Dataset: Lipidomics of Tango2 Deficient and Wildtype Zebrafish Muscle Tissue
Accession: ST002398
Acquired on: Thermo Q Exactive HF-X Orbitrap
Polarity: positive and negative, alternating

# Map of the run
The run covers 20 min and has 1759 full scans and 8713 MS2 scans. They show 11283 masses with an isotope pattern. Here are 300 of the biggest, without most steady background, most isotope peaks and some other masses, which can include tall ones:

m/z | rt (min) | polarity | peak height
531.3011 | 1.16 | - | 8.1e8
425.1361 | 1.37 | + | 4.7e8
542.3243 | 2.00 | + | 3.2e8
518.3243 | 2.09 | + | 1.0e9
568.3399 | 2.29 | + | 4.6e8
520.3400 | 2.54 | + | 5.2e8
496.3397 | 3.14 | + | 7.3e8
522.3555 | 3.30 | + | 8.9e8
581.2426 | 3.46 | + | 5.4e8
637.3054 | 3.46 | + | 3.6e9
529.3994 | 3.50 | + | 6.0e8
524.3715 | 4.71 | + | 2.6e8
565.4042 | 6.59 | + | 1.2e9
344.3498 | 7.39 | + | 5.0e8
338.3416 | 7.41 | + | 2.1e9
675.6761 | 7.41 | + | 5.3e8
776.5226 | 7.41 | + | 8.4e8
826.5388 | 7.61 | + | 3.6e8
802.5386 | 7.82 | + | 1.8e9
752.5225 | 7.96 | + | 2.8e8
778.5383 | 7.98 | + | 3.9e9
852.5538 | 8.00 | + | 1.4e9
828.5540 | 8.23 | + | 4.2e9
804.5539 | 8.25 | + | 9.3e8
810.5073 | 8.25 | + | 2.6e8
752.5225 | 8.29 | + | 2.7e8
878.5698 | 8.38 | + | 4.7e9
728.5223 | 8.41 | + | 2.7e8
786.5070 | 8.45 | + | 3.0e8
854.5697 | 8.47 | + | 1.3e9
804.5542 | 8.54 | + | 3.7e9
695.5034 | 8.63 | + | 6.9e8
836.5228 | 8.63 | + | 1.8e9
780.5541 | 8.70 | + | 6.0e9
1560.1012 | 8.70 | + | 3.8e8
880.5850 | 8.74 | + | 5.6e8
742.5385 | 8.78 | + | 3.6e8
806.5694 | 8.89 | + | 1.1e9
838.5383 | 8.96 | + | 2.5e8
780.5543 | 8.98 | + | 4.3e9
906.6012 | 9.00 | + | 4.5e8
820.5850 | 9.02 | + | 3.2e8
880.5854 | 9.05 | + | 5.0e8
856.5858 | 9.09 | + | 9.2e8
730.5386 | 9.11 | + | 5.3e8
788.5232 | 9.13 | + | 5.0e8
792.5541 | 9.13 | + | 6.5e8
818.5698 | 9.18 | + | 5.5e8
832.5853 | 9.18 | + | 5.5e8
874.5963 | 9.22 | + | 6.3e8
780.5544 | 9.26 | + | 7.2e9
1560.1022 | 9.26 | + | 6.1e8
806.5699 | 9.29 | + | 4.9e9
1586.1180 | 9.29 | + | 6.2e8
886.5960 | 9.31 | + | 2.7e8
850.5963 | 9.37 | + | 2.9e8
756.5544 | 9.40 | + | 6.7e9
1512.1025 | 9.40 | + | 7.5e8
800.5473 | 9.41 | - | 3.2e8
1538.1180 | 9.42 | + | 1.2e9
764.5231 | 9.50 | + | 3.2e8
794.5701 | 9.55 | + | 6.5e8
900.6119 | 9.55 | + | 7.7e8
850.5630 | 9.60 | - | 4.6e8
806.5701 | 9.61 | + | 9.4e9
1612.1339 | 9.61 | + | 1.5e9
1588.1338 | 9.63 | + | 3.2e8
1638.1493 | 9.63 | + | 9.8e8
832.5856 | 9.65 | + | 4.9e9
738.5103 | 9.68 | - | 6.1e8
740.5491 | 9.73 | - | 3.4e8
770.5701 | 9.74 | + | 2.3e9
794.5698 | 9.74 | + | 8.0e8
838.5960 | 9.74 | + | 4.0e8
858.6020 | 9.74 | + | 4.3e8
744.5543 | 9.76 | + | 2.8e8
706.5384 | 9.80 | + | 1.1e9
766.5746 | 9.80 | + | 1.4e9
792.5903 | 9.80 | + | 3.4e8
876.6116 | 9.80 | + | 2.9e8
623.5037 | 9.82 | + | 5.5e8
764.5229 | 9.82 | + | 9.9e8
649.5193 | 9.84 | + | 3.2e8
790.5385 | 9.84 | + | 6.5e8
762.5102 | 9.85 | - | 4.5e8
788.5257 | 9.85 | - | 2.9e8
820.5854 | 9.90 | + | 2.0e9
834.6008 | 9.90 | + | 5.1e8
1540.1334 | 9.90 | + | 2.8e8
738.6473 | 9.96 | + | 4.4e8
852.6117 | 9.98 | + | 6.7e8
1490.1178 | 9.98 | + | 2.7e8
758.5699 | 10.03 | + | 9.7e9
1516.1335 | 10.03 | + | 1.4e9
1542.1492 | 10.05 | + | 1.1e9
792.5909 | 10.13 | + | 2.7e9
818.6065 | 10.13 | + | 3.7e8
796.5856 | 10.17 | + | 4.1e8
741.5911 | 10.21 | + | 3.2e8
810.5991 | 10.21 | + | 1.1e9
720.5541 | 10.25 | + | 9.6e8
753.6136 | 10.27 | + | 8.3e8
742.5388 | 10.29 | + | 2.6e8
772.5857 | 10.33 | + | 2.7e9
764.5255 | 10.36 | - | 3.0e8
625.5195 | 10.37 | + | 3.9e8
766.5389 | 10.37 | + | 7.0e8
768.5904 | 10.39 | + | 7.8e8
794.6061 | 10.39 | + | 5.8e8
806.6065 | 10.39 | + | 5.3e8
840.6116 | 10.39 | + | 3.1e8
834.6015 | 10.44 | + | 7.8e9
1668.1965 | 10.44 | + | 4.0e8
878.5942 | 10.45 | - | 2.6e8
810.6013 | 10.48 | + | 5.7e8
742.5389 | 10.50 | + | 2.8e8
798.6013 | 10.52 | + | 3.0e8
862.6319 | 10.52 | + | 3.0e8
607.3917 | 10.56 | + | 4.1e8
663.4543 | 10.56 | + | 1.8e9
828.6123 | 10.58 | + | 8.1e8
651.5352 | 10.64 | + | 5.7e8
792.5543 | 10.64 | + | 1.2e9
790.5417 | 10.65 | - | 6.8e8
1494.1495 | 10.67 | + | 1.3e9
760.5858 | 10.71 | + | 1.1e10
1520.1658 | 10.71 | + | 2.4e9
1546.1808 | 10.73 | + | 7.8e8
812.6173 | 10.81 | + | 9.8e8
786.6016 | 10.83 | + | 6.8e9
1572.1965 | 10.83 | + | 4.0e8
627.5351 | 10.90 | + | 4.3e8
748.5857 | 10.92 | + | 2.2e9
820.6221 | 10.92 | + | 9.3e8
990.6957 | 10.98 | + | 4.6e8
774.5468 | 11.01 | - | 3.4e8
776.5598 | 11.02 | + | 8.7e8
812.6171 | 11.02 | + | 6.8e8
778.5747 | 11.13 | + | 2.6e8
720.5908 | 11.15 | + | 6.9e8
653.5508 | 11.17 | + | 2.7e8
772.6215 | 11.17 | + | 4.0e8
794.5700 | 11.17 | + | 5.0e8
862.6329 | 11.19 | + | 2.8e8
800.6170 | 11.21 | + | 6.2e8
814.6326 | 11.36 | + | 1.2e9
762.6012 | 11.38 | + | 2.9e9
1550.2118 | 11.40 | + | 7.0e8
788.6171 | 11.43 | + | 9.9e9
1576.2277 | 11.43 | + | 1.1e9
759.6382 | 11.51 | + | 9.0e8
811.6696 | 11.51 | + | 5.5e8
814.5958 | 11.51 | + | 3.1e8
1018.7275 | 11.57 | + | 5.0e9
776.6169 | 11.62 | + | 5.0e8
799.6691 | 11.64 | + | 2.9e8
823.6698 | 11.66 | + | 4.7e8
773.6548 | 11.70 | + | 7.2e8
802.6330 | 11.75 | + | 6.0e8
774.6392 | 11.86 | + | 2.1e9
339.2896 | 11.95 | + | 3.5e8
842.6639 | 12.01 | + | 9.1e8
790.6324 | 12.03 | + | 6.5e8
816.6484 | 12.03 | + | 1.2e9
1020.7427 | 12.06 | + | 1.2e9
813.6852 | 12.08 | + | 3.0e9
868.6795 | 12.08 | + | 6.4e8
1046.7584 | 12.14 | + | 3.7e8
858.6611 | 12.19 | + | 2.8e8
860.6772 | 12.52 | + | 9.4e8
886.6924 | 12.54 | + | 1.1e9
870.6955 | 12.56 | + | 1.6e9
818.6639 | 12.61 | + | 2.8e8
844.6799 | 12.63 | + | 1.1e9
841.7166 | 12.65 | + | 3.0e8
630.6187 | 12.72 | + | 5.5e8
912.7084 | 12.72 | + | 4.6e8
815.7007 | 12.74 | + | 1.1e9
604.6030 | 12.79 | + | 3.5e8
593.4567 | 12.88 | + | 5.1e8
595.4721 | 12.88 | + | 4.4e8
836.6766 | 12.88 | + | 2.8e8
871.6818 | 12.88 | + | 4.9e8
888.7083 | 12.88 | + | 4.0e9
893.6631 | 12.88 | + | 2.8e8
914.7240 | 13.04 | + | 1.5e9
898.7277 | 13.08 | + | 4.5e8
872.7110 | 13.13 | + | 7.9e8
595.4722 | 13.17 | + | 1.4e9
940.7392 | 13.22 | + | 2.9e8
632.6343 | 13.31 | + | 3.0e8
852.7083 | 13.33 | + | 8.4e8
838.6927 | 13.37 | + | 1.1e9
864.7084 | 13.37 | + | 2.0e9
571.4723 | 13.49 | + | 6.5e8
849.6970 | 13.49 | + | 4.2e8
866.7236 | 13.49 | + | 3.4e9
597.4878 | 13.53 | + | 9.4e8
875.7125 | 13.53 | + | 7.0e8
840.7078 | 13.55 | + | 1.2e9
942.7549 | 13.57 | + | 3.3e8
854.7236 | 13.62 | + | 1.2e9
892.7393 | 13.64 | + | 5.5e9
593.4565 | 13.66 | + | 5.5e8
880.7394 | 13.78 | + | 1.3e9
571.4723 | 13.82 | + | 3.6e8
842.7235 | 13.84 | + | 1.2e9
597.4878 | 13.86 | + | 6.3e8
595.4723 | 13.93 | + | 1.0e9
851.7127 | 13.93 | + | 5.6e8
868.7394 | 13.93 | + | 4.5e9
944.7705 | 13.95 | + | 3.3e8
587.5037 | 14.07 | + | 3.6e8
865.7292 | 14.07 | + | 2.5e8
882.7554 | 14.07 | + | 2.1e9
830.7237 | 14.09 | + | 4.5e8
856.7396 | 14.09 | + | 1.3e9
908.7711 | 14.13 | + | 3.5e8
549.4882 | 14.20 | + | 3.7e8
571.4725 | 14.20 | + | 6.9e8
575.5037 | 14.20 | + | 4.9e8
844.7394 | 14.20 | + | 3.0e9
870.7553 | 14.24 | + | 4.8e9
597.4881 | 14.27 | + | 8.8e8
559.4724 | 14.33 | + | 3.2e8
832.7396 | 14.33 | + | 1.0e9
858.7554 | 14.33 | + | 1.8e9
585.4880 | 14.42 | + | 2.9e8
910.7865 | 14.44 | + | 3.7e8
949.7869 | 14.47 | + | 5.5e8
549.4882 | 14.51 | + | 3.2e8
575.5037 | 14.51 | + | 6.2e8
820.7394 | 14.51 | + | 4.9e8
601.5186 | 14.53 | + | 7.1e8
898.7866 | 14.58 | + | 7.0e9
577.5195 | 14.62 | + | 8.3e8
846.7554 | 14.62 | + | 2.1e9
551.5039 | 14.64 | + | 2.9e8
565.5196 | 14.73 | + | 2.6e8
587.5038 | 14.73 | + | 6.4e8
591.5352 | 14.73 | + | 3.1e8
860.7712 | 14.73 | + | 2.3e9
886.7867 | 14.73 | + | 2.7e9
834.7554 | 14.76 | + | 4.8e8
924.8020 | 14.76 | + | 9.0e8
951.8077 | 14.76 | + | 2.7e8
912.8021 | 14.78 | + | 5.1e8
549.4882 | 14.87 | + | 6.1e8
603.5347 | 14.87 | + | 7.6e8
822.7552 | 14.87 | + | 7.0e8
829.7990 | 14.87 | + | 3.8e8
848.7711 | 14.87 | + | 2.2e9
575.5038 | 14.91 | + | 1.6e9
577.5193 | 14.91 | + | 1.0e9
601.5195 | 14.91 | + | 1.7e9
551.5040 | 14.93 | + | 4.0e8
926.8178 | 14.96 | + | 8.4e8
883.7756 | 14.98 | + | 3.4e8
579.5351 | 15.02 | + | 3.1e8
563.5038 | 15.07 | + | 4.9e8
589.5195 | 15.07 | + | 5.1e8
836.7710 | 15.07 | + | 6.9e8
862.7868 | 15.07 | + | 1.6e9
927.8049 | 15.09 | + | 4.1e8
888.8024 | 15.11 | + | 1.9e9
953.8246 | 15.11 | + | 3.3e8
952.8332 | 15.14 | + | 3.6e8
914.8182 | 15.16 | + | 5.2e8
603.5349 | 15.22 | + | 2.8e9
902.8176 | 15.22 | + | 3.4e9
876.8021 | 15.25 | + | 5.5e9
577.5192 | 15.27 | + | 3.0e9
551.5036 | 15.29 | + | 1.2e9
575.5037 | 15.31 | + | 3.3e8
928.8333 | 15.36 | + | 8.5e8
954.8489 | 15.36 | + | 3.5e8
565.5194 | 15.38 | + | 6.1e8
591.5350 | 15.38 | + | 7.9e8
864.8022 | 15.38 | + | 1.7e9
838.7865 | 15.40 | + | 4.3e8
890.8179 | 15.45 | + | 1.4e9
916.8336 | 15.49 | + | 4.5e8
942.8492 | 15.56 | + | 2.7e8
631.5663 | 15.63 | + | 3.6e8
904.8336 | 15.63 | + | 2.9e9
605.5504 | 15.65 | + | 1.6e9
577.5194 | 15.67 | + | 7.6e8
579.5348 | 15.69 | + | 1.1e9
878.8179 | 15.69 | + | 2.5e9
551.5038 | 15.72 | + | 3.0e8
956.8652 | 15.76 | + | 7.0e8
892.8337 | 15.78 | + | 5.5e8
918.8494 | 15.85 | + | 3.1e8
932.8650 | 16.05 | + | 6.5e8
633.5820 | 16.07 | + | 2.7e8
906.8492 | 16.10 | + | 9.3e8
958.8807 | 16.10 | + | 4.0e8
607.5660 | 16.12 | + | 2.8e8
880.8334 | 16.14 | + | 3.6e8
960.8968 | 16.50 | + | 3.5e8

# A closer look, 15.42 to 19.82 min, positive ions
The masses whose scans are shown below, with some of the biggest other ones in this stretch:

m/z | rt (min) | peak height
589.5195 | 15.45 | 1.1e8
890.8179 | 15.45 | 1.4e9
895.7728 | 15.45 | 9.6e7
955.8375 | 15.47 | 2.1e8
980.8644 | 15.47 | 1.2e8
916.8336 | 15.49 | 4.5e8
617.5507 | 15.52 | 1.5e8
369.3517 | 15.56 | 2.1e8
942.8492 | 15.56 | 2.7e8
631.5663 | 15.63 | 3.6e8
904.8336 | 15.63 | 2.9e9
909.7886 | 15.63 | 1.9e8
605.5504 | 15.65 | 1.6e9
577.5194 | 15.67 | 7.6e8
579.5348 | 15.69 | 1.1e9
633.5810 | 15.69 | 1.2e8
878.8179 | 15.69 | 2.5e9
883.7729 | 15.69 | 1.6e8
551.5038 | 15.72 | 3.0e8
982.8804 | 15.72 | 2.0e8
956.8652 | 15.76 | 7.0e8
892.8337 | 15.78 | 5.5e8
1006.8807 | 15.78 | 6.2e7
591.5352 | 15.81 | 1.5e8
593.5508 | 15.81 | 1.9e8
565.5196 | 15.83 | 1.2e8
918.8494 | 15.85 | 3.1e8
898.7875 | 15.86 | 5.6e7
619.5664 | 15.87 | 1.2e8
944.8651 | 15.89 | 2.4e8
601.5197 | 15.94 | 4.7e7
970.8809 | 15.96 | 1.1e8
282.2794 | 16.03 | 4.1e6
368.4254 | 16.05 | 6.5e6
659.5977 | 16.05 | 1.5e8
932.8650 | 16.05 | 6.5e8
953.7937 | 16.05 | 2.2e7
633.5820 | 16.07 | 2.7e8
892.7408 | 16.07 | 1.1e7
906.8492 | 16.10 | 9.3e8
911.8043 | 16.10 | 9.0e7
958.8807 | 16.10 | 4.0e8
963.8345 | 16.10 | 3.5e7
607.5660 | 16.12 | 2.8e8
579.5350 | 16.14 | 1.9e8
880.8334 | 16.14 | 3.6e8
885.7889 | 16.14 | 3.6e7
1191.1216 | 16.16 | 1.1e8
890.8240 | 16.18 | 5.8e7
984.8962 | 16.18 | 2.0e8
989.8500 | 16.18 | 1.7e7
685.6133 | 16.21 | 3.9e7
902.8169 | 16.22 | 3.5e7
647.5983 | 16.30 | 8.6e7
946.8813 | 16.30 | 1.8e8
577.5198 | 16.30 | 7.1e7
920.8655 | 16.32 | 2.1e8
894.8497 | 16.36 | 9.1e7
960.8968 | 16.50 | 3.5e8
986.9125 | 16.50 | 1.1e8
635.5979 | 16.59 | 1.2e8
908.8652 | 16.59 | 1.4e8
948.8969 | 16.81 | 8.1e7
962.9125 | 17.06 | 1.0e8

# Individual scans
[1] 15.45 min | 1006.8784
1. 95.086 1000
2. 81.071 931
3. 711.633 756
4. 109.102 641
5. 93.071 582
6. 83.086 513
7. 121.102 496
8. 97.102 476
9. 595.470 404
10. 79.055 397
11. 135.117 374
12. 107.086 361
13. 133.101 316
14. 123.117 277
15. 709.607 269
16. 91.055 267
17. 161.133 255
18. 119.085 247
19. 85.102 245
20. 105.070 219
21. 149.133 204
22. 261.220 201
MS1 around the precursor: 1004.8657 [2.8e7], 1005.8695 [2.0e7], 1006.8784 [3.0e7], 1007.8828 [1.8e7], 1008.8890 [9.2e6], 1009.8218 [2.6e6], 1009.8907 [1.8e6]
Tentative composition C65H116NO6+.
Peak formulas, by exact mass: 79.055 = C6H7+; 81.071 = C6H9+; 83.086 = C6H11+; 85.102 = C6H13+; 91.055 = C7H7+; 93.071 = C7H9+; 95.086 = C7H11+; 97.102 = C7H13+; 105.070 = C8H9+; 107.086 = C8H11+; 109.102 = C8H13+; 119.085 = C9H11+; 121.102 = C9H13+; 123.117 = C9H15+; 133.101 = C10H13+; 135.117 = C10H15+; 149.133 = C11H17+; 161.133 = C12H17+; 711.633 = C47H83O4+

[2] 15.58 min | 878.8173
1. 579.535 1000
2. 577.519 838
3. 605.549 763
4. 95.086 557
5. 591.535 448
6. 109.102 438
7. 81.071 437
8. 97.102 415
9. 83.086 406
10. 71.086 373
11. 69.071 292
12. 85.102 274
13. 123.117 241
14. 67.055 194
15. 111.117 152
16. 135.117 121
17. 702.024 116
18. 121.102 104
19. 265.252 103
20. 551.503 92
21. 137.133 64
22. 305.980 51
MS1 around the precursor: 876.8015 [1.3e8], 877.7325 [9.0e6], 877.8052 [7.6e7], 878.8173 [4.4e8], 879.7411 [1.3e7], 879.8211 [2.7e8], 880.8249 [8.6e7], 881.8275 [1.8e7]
Lipid: TG 52:1 (C55H104O6, [M+NH4]+). Sum composition; the individual chains are not resolved.
Peak formulas, by exact mass: 67.055 = C5H7+; 69.071 = C5H9+; 71.086 = C5H11+; 81.071 = C6H9+; 83.086 = C6H11+; 85.102 = C6H13+; 95.086 = C7H11+; 97.102 = C7H13+; 109.102 = C8H13+; 111.117 = C8H15+; 121.102 = C9H13+; 123.117 = C9H15+; 135.117 = C10H15+; 137.133 = C10H17+; 577.519 = C37H69O4+; 579.535 = C37H71O4+; 591.535 = C38H71O4+

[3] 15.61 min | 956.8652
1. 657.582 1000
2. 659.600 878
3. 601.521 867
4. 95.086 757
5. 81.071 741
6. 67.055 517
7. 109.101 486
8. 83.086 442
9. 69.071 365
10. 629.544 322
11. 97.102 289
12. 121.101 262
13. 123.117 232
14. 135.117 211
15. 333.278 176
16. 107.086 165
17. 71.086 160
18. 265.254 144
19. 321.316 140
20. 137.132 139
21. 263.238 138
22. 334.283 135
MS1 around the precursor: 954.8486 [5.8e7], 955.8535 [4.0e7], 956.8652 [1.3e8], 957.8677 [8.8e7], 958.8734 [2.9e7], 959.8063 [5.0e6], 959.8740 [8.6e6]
Level 3: TG 58:4 | C61H110O6 | [M+NH4]+.
Peak formulas, by exact mass: 67.055 = C5H7+; 69.071 = C5H9+; 71.086 = C5H11+; 81.071 = C6H9+; 83.086 = C6H11+; 95.086 = C7H11+; 97.102 = C7H13+; 107.086 = C8H11+; 109.101 = C8H13+; 121.101 = C9H13+; 123.117 = C9H15+; 135.117 = C10H15+; 137.132 = C10H17+; 263.238 = C18H31O+; 265.254 = C18H33O+; 321.316 = C22H41O+; 601.521 = C39H69O4+; 657.582 = C43H77O4+; 659.600 = C43H79O4+

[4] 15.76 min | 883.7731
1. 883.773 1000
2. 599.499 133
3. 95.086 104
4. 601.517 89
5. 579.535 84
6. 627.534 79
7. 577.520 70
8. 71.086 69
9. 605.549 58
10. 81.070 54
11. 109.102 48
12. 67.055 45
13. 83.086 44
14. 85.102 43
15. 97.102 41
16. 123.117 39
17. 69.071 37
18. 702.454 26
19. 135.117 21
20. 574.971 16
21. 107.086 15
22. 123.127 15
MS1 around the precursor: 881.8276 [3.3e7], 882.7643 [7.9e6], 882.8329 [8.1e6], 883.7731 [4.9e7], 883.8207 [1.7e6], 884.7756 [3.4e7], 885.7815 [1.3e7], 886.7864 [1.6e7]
Appears at about the same time as scan 2, and together they fit one molecule, C55H104O6, as [M+NH4]+ there and [M+Na]+ here. So this ion is probably C55H104NaO6+.
Peak formulas, by exact mass: 67.055 = C5H7+; 69.071 = C5H9+; 71.086 = C5H11+; 81.070 = C6H9+; 83.086 = C6H11+; 85.102 = C6H13+; 95.086 = C7H11+; 97.102 = C7H13+; 107.086 = C8H11+; 109.102 = C8H13+; 123.117 = C9H15+; 135.117 = C10H15+; 601.517 = C37H70NaO4+; 605.549 = C37H74NaO4+; 627.534 = C39H72NaO4+; 883.773 = precursor

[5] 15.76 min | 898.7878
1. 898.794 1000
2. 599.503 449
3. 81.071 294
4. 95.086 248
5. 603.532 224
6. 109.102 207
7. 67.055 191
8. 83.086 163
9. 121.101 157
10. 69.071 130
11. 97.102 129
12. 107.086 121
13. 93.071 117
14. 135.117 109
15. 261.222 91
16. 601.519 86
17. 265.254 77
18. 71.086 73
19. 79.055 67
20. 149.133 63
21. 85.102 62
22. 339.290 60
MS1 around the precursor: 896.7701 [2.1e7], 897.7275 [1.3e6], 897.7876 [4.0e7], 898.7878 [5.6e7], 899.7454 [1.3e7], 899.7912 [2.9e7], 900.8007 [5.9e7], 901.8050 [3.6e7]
Ion formula C57H104NO6+; adduct and structure open. Likely class: Glycerolipids.
Peak formulas, by exact mass: 67.055 = C5H7+; 69.071 = C5H9+; 71.086 = C5H11+; 79.055 = C6H7+; 81.071 = C6H9+; 83.086 = C6H11+; 85.102 = C6H13+; 93.071 = C7H9+; 95.086 = C7H11+; 97.102 = C7H13+; 107.086 = C8H11+; 109.102 = C8H13+; 121.101 = C9H13+; 135.117 = C10H15+; 149.133 = C11H17+; 261.222 = C18H29O+; 265.254 = C18H33O+; 339.290 = C21H39O3+; 601.519 = C39H69O4+; 898.794 = precursor

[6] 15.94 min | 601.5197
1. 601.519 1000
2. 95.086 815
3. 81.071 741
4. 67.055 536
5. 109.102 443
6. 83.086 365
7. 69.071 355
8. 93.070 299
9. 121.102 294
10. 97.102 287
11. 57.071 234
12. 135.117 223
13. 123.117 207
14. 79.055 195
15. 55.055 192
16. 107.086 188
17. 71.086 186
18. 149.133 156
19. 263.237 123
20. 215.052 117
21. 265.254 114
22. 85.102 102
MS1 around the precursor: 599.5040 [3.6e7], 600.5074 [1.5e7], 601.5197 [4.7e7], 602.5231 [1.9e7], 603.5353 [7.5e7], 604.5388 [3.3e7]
Likely formula C39H70O5 ([M+H-H2O]+, ion C39H69O4+). Likely class: Glycerolipids.
Peak formulas, by exact mass: 55.055 = C4H7+; 57.071 = C4H9+; 67.055 = C5H7+; 69.071 = C5H9+; 71.086 = C5H11+; 79.055 = C6H7+; 81.071 = C6H9+; 83.086 = C6H11+; 85.102 = C6H13+; 93.070 = C7H9+; 95.086 = C7H11+; 97.102 = C7H13+; 107.086 = C8H11+; 109.102 = C8H13+; 121.102 = C9H13+; 123.117 = C9H15+; 135.117 = C10H15+; 149.133 = C11H17+; 265.254 = C18H33O+; 601.519 = precursor

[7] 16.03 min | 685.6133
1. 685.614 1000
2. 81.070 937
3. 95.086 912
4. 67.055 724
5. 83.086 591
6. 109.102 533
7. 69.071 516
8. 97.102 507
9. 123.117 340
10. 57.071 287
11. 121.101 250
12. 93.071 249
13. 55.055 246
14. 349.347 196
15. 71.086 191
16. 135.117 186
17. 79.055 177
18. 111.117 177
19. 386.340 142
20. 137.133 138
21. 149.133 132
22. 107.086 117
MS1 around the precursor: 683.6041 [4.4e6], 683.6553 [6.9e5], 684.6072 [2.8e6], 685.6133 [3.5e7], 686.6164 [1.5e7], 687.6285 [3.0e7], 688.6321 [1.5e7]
Tentative composition C45H81O4+. Likely class: Glycerolipids.
Peak formulas, by exact mass: 55.055 = C4H7+; 57.071 = C4H9+; 67.055 = C5H7+; 69.071 = C5H9+; 71.086 = C5H11+; 79.055 = C6H7+; 81.070 = C6H9+; 83.086 = C6H11+; 93.071 = C7H9+; 95.086 = C7H11+; 97.102 = C7H13+; 107.086 = C8H11+; 109.102 = C8H13+; 111.117 = C8H15+; 121.101 = C9H13+; 123.117 = C9H15+; 135.117 = C10H15+; 137.133 = C10H17+; 149.133 = C11H17+; 349.347 = C24H45O+; 685.614 = precursor

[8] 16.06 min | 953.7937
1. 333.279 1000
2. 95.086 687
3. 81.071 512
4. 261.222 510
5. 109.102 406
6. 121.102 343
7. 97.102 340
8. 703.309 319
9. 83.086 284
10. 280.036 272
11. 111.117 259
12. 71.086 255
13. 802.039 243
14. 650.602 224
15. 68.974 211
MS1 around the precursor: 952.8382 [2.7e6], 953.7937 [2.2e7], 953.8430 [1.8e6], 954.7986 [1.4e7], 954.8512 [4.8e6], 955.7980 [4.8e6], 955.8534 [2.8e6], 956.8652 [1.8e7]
Tentative composition C59H110KO6+.
Peak formulas, by exact mass: 68.974 = CH2KO+; 71.086 = C5H11+; 81.071 = C6H9+; 83.086 = C6H11+; 95.086 = C7H11+; 97.102 = C7H13+; 109.102 = C8H13+; 111.117 = C8H15+; 121.102 = C9H13+; 261.222 = C18H29O+; 280.036 = C11H13KO6+•; 333.279 = C22H37O2+

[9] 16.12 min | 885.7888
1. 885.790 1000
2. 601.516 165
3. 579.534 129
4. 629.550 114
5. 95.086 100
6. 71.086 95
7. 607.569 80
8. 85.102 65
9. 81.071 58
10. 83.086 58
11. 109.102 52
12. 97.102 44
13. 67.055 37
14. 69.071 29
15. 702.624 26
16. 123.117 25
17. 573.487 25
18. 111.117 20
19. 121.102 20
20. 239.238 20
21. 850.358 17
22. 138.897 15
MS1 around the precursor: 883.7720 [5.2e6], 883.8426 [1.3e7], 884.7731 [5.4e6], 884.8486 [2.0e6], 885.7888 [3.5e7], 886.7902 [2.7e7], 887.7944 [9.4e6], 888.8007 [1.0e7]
Ion formula C55H106NaO6+; adduct and structure open. Likely class: Glycerolipids.
Peak formulas, by exact mass: 67.055 = C5H7+; 69.071 = C5H9+; 71.086 = C5H11+; 81.071 = C6H9+; 83.086 = C6H11+; 85.102 = C6H13+; 95.086 = C7H11+; 97.102 = C7H13+; 109.102 = C8H13+; 111.117 = C8H15+; 121.102 = C9H13+; 123.117 = C9H15+; 239.238 = C16H31O+; 573.487 = C35H66NaO4+; 579.534 = C35H72NaO4+; 607.569 = C39H75O4+; 629.550 = C39H74NaO4+; 885.790 = precursor

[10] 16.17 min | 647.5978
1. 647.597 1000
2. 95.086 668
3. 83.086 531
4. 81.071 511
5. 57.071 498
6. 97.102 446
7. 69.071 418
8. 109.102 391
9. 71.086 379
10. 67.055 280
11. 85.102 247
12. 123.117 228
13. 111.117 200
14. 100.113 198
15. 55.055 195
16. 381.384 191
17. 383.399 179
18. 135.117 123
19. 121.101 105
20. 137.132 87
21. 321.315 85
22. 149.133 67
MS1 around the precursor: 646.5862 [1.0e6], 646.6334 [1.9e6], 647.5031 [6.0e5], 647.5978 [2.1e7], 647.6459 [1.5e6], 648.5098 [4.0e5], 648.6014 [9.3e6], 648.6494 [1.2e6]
Tentative composition C42H79O4+.
Peak formulas, by exact mass: 55.055 = C4H7+; 57.071 = C4H9+; 67.055 = C5H7+; 69.071 = C5H9+; 71.086 = C5H11+; 81.071 = C6H9+; 83.086 = C6H11+; 85.102 = C6H13+; 95.086 = C7H11+; 97.102 = C7H13+; 109.102 = C8H13+; 111.117 = C8H15+; 121.101 = C9H13+; 123.117 = C9H15+; 135.117 = C10H15+; 137.132 = C10H17+; 149.133 = C11H17+; 321.315 = C22H41O+; 647.597 = precursor

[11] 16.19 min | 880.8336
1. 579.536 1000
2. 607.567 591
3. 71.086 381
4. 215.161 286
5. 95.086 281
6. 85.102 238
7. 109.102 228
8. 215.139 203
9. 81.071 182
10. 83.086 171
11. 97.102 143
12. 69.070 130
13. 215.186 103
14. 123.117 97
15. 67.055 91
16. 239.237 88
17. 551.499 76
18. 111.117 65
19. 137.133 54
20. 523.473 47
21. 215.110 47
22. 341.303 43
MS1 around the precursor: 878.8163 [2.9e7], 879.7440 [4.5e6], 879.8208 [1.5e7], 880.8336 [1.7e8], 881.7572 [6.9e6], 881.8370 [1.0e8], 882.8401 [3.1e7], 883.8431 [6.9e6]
triacylglycerol; TG 52:0; C55H106O6; [M+NH4]+.
Peak formulas, by exact mass: 67.055 = C5H7+; 69.070 = C5H9+; 71.086 = C5H11+; 81.071 = C6H9+; 83.086 = C6H11+; 85.102 = C6H13+; 95.086 = C7H11+; 97.102 = C7H13+; 109.102 = C8H13+; 111.117 = C8H15+; 123.117 = C9H15+; 137.133 = C10H17+; 239.237 = C16H31O+; 523.473 = C33H63O4+; 579.536 = C37H71O4+; 607.567 = C39H75O4+

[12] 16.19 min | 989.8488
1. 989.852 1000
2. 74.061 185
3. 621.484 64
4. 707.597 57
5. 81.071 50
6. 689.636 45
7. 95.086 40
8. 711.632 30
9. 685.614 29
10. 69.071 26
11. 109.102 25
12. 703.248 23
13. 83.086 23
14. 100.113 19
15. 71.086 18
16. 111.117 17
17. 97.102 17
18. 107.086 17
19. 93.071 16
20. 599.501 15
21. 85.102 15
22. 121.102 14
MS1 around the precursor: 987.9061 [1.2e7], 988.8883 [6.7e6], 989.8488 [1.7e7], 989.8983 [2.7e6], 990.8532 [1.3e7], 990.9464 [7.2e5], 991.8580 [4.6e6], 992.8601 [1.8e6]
Ion formula C63H114NaO6+; adduct and structure open. This ion alone may not settle the call.

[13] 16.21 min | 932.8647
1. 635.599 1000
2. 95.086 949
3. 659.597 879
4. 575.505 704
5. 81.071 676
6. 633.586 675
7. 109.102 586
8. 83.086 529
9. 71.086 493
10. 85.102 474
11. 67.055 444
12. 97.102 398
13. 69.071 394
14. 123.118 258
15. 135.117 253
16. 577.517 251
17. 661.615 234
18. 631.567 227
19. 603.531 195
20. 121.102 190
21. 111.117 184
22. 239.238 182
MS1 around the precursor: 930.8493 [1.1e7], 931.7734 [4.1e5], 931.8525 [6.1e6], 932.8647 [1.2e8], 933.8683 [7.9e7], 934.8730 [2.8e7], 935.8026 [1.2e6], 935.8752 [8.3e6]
Lipid: TG 56:2 (C59H110O6, [M+NH4]+). Sum composition; the individual chains are not resolved.
Peak formulas, by exact mass: 67.055 = C5H7+; 69.071 = C5H9+; 71.086 = C5H11+; 81.071 = C6H9+; 83.086 = C6H11+; 85.102 = C6H13+; 95.086 = C7H11+; 97.102 = C7H13+; 109.102 = C8H13+; 111.117 = C8H15+; 121.102 = C9H13+; 123.118 = C9H15+; 135.117 = C10H15+; 239.238 = C16H31O+; 575.505 = C37H67O4+; 631.567 = C41H75O4+; 633.586 = C41H77O4+; 635.599 = C41H79O4+; 661.615 = C43H81O4+

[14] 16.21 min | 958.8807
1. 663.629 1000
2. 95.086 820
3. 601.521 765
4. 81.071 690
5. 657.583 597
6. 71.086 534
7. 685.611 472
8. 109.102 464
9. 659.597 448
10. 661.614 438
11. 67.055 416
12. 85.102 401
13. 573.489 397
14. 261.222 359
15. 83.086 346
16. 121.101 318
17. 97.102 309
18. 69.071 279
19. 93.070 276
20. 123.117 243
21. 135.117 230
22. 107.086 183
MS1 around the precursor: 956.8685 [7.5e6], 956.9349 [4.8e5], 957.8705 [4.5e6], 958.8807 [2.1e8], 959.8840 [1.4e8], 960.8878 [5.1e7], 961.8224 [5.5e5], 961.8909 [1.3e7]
triacylglycerol; TG 58:3; C61H112O6; [M+NH4]+.
Peak formulas, by exact mass: 67.055 = C5H7+; 69.071 = C5H9+; 71.086 = C5H11+; 81.071 = C6H9+; 83.086 = C6H11+; 85.102 = C6H13+; 93.070 = C7H9+; 95.086 = C7H11+; 97.102 = C7H13+; 107.086 = C8H11+; 109.102 = C8H13+; 121.101 = C9H13+; 123.117 = C9H15+; 135.117 = C10H15+; 261.222 = C18H29O+; 573.489 = C37H65O4+; 601.521 = C39H69O4+; 657.583 = C43H77O4+; 661.614 = C43H81O4+; 663.629 = C43H83O4+

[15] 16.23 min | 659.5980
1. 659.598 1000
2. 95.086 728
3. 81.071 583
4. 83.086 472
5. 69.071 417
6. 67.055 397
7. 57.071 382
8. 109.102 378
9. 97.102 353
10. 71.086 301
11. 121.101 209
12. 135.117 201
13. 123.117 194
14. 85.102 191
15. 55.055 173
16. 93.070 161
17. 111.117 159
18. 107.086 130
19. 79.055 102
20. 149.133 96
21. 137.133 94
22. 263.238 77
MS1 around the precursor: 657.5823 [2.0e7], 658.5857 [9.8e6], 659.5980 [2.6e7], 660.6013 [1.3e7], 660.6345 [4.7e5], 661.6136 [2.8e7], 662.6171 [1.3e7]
Ion formula C43H79O4+; adduct and structure open. Likely class: Glycerolipids.
Peak formulas, by exact mass: 55.055 = C4H7+; 57.071 = C4H9+; 67.055 = C5H7+; 69.071 = C5H9+; 71.086 = C5H11+; 79.055 = C6H7+; 81.071 = C6H9+; 83.086 = C6H11+; 85.102 = C6H13+; 93.070 = C7H9+; 95.086 = C7H11+; 97.102 = C7H13+; 107.086 = C8H11+; 109.102 = C8H13+; 111.117 = C8H15+; 121.101 = C9H13+; 123.117 = C9H15+; 135.117 = C10H15+; 137.133 = C10H17+; 149.133 = C11H17+; 263.238 = C18H31O+; 659.598 = precursor

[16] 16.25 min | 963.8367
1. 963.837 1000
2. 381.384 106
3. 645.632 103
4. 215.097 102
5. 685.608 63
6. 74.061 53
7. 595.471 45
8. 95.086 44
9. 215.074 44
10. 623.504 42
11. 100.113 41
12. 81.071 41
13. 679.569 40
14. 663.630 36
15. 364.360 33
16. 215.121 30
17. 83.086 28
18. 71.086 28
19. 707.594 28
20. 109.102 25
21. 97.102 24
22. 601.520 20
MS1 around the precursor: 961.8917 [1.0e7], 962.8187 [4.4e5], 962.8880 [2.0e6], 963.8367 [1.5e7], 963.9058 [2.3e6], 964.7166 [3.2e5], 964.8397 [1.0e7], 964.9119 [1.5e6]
Elutes with scan 14, and together they fit one molecule, C61H112O6, as [M+NH4]+ there and [M+Na]+ here. That would make the ion C61H112NaO6+.
Peak formulas, by exact mass: 71.086 = C5H11+; 81.071 = C6H9+; 83.086 = C6H11+; 95.086 = C7H11+; 97.102 = C7H13+; 109.102 = C8H13+; 595.471 = C37H64NaO4+; 623.504 = C39H68NaO4+; 679.569 = C43H76NaO4+; 963.837 = precursor

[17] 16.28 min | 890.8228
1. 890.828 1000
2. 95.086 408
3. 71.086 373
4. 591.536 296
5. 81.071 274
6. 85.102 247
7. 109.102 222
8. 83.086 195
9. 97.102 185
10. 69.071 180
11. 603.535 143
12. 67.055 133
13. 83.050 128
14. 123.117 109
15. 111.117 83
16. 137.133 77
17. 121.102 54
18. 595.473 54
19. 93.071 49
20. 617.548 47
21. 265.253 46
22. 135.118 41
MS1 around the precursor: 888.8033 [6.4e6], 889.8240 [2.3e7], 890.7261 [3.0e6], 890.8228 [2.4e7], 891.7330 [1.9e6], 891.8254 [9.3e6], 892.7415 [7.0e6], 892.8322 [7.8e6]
Low-mass fragments fit 137.133 C10H17+, 135.118 C10H15+, 123.117 C9H15+, 121.102 C9H13+, 111.117 C8H15+, 109.102 C8H13+, 97.102 C7H13+, 95.086 C7H11+, 93.071 C7H9+, 85.102 C6H13+, 83.086 C6H11+, 83.050 C5H7O+, 81.071 C6H9+, 71.086 C5H11+, 69.071 C5H9+, 67.055 C5H7+. No formula scored well. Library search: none.

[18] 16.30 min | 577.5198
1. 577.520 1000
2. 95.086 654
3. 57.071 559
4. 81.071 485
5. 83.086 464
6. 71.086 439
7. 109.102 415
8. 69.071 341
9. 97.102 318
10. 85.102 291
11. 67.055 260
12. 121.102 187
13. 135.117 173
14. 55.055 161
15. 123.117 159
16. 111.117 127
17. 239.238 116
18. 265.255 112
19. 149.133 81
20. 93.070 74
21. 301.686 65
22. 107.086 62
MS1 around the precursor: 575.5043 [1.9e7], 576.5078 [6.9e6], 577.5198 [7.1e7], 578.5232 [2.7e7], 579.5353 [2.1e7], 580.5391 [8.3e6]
Ion formula C37H69O4+; adduct and structure open. Likely class: Glycerolipids.
Peak formulas, by exact mass: 55.055 = C4H7+; 57.071 = C4H9+; 67.055 = C5H7+; 69.071 = C5H9+; 71.086 = C5H11+; 81.071 = C6H9+; 83.086 = C6H11+; 85.102 = C6H13+; 93.070 = C7H9+; 95.086 = C7H11+; 97.102 = C7H13+; 107.086 = C8H11+; 109.102 = C8H13+; 111.117 = C8H15+; 121.102 = C9H13+; 123.117 = C9H15+; 135.117 = C10H15+; 149.133 = C11H17+; 239.238 = C16H31O+; 265.255 = C18H33O+; 577.520 = precursor

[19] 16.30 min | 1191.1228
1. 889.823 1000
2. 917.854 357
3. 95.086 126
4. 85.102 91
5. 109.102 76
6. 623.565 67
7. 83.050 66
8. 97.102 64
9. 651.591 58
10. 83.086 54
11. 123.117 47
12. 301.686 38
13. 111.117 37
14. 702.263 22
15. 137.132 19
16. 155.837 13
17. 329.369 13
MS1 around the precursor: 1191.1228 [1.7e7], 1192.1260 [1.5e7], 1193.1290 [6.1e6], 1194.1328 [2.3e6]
Tentative composition C75H148NO8+.
Ranked candidates for C75H144O8 [M+NH4]+: CCCCCCCCCCCCCCCCCC(=O)OCC(COC(=O)CCCCCCCCCCCCCCC)(COC(=O)CCCCCCCCCCCCCCCCC)COC(=O)CCCCCCCCCCCCCCCCC, p=0.24; CCCCCCCCCCCCCCCCCC(=O)OCC(COC(=O)CCCCCCCCCCCCCCCC)OC(=O)CCCCCCCCCC(CCCCCCC)C(CCCCCCCCC)CCCCCCCC(=O)OC, p=0.10; not listed, p=0.66
Peak formulas, by exact mass: 83.050 = C5H7O+; 83.086 = C6H11+; 85.102 = C6H13+; 95.086 = C7H11+; 97.102 = C7H13+; 109.102 = C8H13+; 123.117 = C9H15+; 889.823 = C57H109O6+; 917.854 = C59H113O6+

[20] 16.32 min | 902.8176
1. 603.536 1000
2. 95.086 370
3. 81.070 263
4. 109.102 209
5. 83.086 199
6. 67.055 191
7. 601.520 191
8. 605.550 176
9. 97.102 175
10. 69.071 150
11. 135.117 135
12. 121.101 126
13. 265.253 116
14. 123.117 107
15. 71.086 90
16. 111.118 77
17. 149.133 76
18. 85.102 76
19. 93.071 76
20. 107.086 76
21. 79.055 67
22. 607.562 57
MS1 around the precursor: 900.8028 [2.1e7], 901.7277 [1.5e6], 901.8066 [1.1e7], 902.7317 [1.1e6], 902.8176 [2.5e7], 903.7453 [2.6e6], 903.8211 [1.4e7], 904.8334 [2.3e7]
[M+NH4]+ of TG 54:3, C57H104O6 (rule-based lipid annotation). Sum composition; the individual chains are not resolved.
Peak formulas, by exact mass: 67.055 = C5H7+; 69.071 = C5H9+; 71.086 = C5H11+; 79.055 = C6H7+; 81.070 = C6H9+; 83.086 = C6H11+; 85.102 = C6H13+; 93.071 = C7H9+; 95.086 = C7H11+; 97.102 = C7H13+; 107.086 = C8H11+; 109.102 = C8H13+; 111.118 = C8H15+; 121.101 = C9H13+; 123.117 = C9H15+; 135.117 = C10H15+; 149.133 = C11H17+; 265.253 = C18H33O+; 601.520 = C39H69O4+; 603.536 = C39H71O4+

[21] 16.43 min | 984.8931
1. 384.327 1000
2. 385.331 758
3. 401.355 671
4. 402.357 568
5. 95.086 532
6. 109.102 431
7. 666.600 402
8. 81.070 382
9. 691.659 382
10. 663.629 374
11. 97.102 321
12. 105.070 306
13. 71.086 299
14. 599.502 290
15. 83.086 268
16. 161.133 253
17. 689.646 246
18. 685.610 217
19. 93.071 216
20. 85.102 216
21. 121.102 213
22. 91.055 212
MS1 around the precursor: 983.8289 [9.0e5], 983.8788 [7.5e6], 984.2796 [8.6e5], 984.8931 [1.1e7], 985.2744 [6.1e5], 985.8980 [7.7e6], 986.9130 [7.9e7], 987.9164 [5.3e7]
Tentative composition C63H118NO6+. A better scan would help confirm this.
Peak formulas, by exact mass: 71.086 = C5H11+; 81.070 = C6H9+; 83.086 = C6H11+; 85.102 = C6H13+; 91.055 = C7H7+; 93.071 = C7H9+; 95.086 = C7H11+; 97.102 = C7H13+; 105.070 = C8H9+; 109.102 = C8H13+; 121.102 = C9H13+; 161.133 = C12H17+; 384.327 = C26H42NO+; 663.629 = C43H83O4+; 666.600 = C45H78O3+•; 689.646 = C45H85O4+

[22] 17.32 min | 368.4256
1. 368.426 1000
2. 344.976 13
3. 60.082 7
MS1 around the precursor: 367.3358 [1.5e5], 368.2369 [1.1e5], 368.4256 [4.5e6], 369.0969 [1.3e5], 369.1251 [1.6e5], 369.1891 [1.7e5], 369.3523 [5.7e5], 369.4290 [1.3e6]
Tentative composition C25H54N+.

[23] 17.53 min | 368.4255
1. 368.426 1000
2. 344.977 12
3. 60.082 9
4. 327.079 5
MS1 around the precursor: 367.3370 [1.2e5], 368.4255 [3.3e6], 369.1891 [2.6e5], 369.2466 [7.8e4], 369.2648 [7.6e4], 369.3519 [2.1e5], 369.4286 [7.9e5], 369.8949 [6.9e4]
Tentative composition C25H54N+. A better scan would help confirm this.

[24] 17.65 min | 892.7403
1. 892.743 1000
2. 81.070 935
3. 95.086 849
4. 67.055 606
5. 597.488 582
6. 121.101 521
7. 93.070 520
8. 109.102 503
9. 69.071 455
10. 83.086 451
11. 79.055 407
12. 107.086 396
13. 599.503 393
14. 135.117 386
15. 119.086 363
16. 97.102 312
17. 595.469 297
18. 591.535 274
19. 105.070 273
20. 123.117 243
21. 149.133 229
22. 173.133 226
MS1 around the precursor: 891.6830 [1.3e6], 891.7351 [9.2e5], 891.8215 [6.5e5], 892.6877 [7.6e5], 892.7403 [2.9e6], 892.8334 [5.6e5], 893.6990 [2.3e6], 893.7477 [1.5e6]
Likely formula C57H94O6 ([M+NH4]+, ion C57H98NO6+). Likely class: Glycerolipids.
Peak formulas, by exact mass: 67.055 = C5H7+; 69.071 = C5H9+; 79.055 = C6H7+; 81.070 = C6H9+; 83.086 = C6H11+; 93.070 = C7H9+; 95.086 = C7H11+; 97.102 = C7H13+; 105.070 = C8H9+; 107.086 = C8H11+; 109.102 = C8H13+; 119.086 = C9H11+; 121.101 = C9H13+; 123.117 = C9H15+; 135.117 = C10H15+; 149.133 = C11H17+; 173.133 = C13H17+; 591.535 = C38H71O4+; 597.488 = C39H65O4+; 599.503 = C39H67O4+; 892.743 = precursor

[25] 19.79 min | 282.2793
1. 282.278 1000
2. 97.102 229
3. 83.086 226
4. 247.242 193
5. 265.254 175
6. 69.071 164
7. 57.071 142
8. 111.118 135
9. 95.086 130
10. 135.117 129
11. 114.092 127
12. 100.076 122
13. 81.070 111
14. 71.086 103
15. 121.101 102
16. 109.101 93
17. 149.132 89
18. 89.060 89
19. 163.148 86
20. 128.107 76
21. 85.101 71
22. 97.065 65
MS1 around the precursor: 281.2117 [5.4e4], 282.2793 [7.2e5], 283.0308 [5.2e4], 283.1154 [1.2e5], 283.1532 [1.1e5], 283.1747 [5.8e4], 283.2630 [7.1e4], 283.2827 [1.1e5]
Mass differences fit NH3 to 265.254, H2O + NH3 to 247.242. Low-mass fragments fit 114.092 C6H12NO+, 111.118 C8H15+, 109.101 C8H13+, 100.076 C5H10NO+, 97.102 C7H13+, 97.065 C6H9O+, 95.086 C7H11+, 85.101 C6H13+, 83.086 C6H11+, 81.070 C6H9+, 71.086 C5H11+, 69.071 C5H9+, 57.071 C4H9+. No formula scored well. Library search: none.

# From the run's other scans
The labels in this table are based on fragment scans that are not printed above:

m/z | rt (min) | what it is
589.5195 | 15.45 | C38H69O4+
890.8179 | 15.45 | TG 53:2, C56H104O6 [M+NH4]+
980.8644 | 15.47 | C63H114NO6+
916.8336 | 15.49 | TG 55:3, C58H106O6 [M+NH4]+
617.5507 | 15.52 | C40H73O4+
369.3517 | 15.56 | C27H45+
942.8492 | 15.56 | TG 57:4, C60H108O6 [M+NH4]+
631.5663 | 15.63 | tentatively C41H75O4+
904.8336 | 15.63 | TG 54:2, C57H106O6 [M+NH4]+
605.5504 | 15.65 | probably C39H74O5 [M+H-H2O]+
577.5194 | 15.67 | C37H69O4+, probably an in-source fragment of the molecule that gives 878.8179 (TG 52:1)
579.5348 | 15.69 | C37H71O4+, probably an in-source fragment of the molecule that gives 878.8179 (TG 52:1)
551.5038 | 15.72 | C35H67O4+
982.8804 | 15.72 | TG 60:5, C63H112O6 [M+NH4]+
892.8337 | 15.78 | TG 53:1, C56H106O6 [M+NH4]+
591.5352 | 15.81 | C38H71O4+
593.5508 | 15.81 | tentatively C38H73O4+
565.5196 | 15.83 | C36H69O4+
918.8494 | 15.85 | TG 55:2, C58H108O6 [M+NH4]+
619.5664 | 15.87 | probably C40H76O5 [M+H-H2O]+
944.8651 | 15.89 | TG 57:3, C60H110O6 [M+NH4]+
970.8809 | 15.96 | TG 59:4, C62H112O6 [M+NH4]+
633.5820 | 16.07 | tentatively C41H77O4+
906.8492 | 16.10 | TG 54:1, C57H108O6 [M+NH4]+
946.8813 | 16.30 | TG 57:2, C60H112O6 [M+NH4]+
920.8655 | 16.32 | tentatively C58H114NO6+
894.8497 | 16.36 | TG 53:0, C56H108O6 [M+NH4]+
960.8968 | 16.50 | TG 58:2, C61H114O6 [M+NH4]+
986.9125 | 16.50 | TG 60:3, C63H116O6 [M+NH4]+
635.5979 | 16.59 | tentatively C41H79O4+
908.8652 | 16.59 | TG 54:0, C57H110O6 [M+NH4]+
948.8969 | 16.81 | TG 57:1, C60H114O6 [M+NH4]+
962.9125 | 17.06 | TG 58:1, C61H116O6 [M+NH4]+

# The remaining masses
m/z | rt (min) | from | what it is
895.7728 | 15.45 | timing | probably [M+Na]+ of the molecule that gives 890.8179 (TG 53:2)
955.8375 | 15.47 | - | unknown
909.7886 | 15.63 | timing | probably [M+Na]+ of the molecule that gives 904.8336 (TG 54:2)
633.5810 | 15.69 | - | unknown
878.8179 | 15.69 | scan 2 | TG 52:1, C55H104O6 [M+NH4]+
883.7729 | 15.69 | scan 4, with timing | probably [M+Na]+ of the molecule that gives 878.8179 (TG 52:1)
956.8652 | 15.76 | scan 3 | TG 58:4, C61H110O6 [M+NH4]+
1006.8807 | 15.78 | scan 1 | tentatively C65H116NO6+
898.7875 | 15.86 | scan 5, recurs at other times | C57H104NO6+ (perhaps background, or a peak's tail)
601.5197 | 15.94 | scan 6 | probably C39H70O5 [M+H-H2O]+
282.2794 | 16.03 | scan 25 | unknown
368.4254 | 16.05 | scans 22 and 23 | tentatively C25H54N+
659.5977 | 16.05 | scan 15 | C43H79O4+
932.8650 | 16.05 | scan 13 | TG 56:2, C59H110O6 [M+NH4]+
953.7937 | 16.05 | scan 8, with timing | probably [M+K]+ of the molecule that gives 932.8650 (TG 56:2)
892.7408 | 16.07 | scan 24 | probably C57H94O6 [M+NH4]+
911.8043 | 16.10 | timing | probably [M+Na]+ of the molecule that gives 906.8492 (TG 54:1)
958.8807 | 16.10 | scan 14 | TG 58:3, C61H112O6 [M+NH4]+
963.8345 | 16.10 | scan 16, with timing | probably [M+Na]+ of the molecule that gives 958.8807 (TG 58:3)
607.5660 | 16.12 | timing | probably an in-source fragment of the molecule that gives 880.8334 (TG 52:0)
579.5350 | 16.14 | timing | probably an in-source fragment of the molecule that gives 880.8334 (TG 52:0)
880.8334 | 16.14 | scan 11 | TG 52:0, C55H106O6 [M+NH4]+
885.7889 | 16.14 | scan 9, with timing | probably [M+Na]+ of the molecule that gives 880.8334 (TG 52:0)
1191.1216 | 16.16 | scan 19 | tentatively C75H148NO8+
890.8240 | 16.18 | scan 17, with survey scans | probably an isotope peak of 889.8229
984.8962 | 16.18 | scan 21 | tentatively C63H118NO6+
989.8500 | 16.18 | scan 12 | probably C63H114NaO6+
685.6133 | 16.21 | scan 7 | tentatively C45H81O4+
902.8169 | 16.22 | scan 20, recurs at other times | TG 54:3, C57H104O6 [M+NH4]+ (perhaps background, or a peak's tail)
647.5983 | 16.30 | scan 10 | tentatively C42H79O4+
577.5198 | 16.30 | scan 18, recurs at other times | C37H69O4+ (perhaps background, or a peak's tail)

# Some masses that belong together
- At 15.45 min, 2 masses probably come from one molecule, TG 53:2 (C56H104O6): 890.8179 [M+NH4]+ and 895.7728 [M+Na]+.
- At 15.63 min, 2 masses probably come from one molecule, TG 54:2 (C57H106O6): 904.8336 [M+NH4]+ and 909.7886 [M+Na]+.
- At 15.69 min, 4 masses probably come from one molecule, TG 52:1 (C55H104O6): 878.8179 [M+NH4]+, 883.7729 [M+Na]+, 577.5194 fragment and 579.5348 fragment.
- At 16.05 min, 2 masses probably come from one molecule, TG 56:2 (C59H110O6): 932.8650 [M+NH4]+ and 953.7937 [M+K]+.
- At 16.10 min, 2 masses probably come from one molecule, TG 58:3 (C61H112O6): 958.8807 [M+NH4]+ and 963.8345 [M+Na]+.
- At 16.10 min, 2 masses probably come from one molecule, TG 54:1 (C57H108O6): 906.8492 [M+NH4]+ and 911.8043 [M+Na]+.
- At 16.14 min, 4 masses probably come from one molecule, TG 52:0 (C55H106O6): 880.8334 [M+NH4]+, 885.7889 [M+Na]+, 579.5350 fragment and 607.5660 fragment.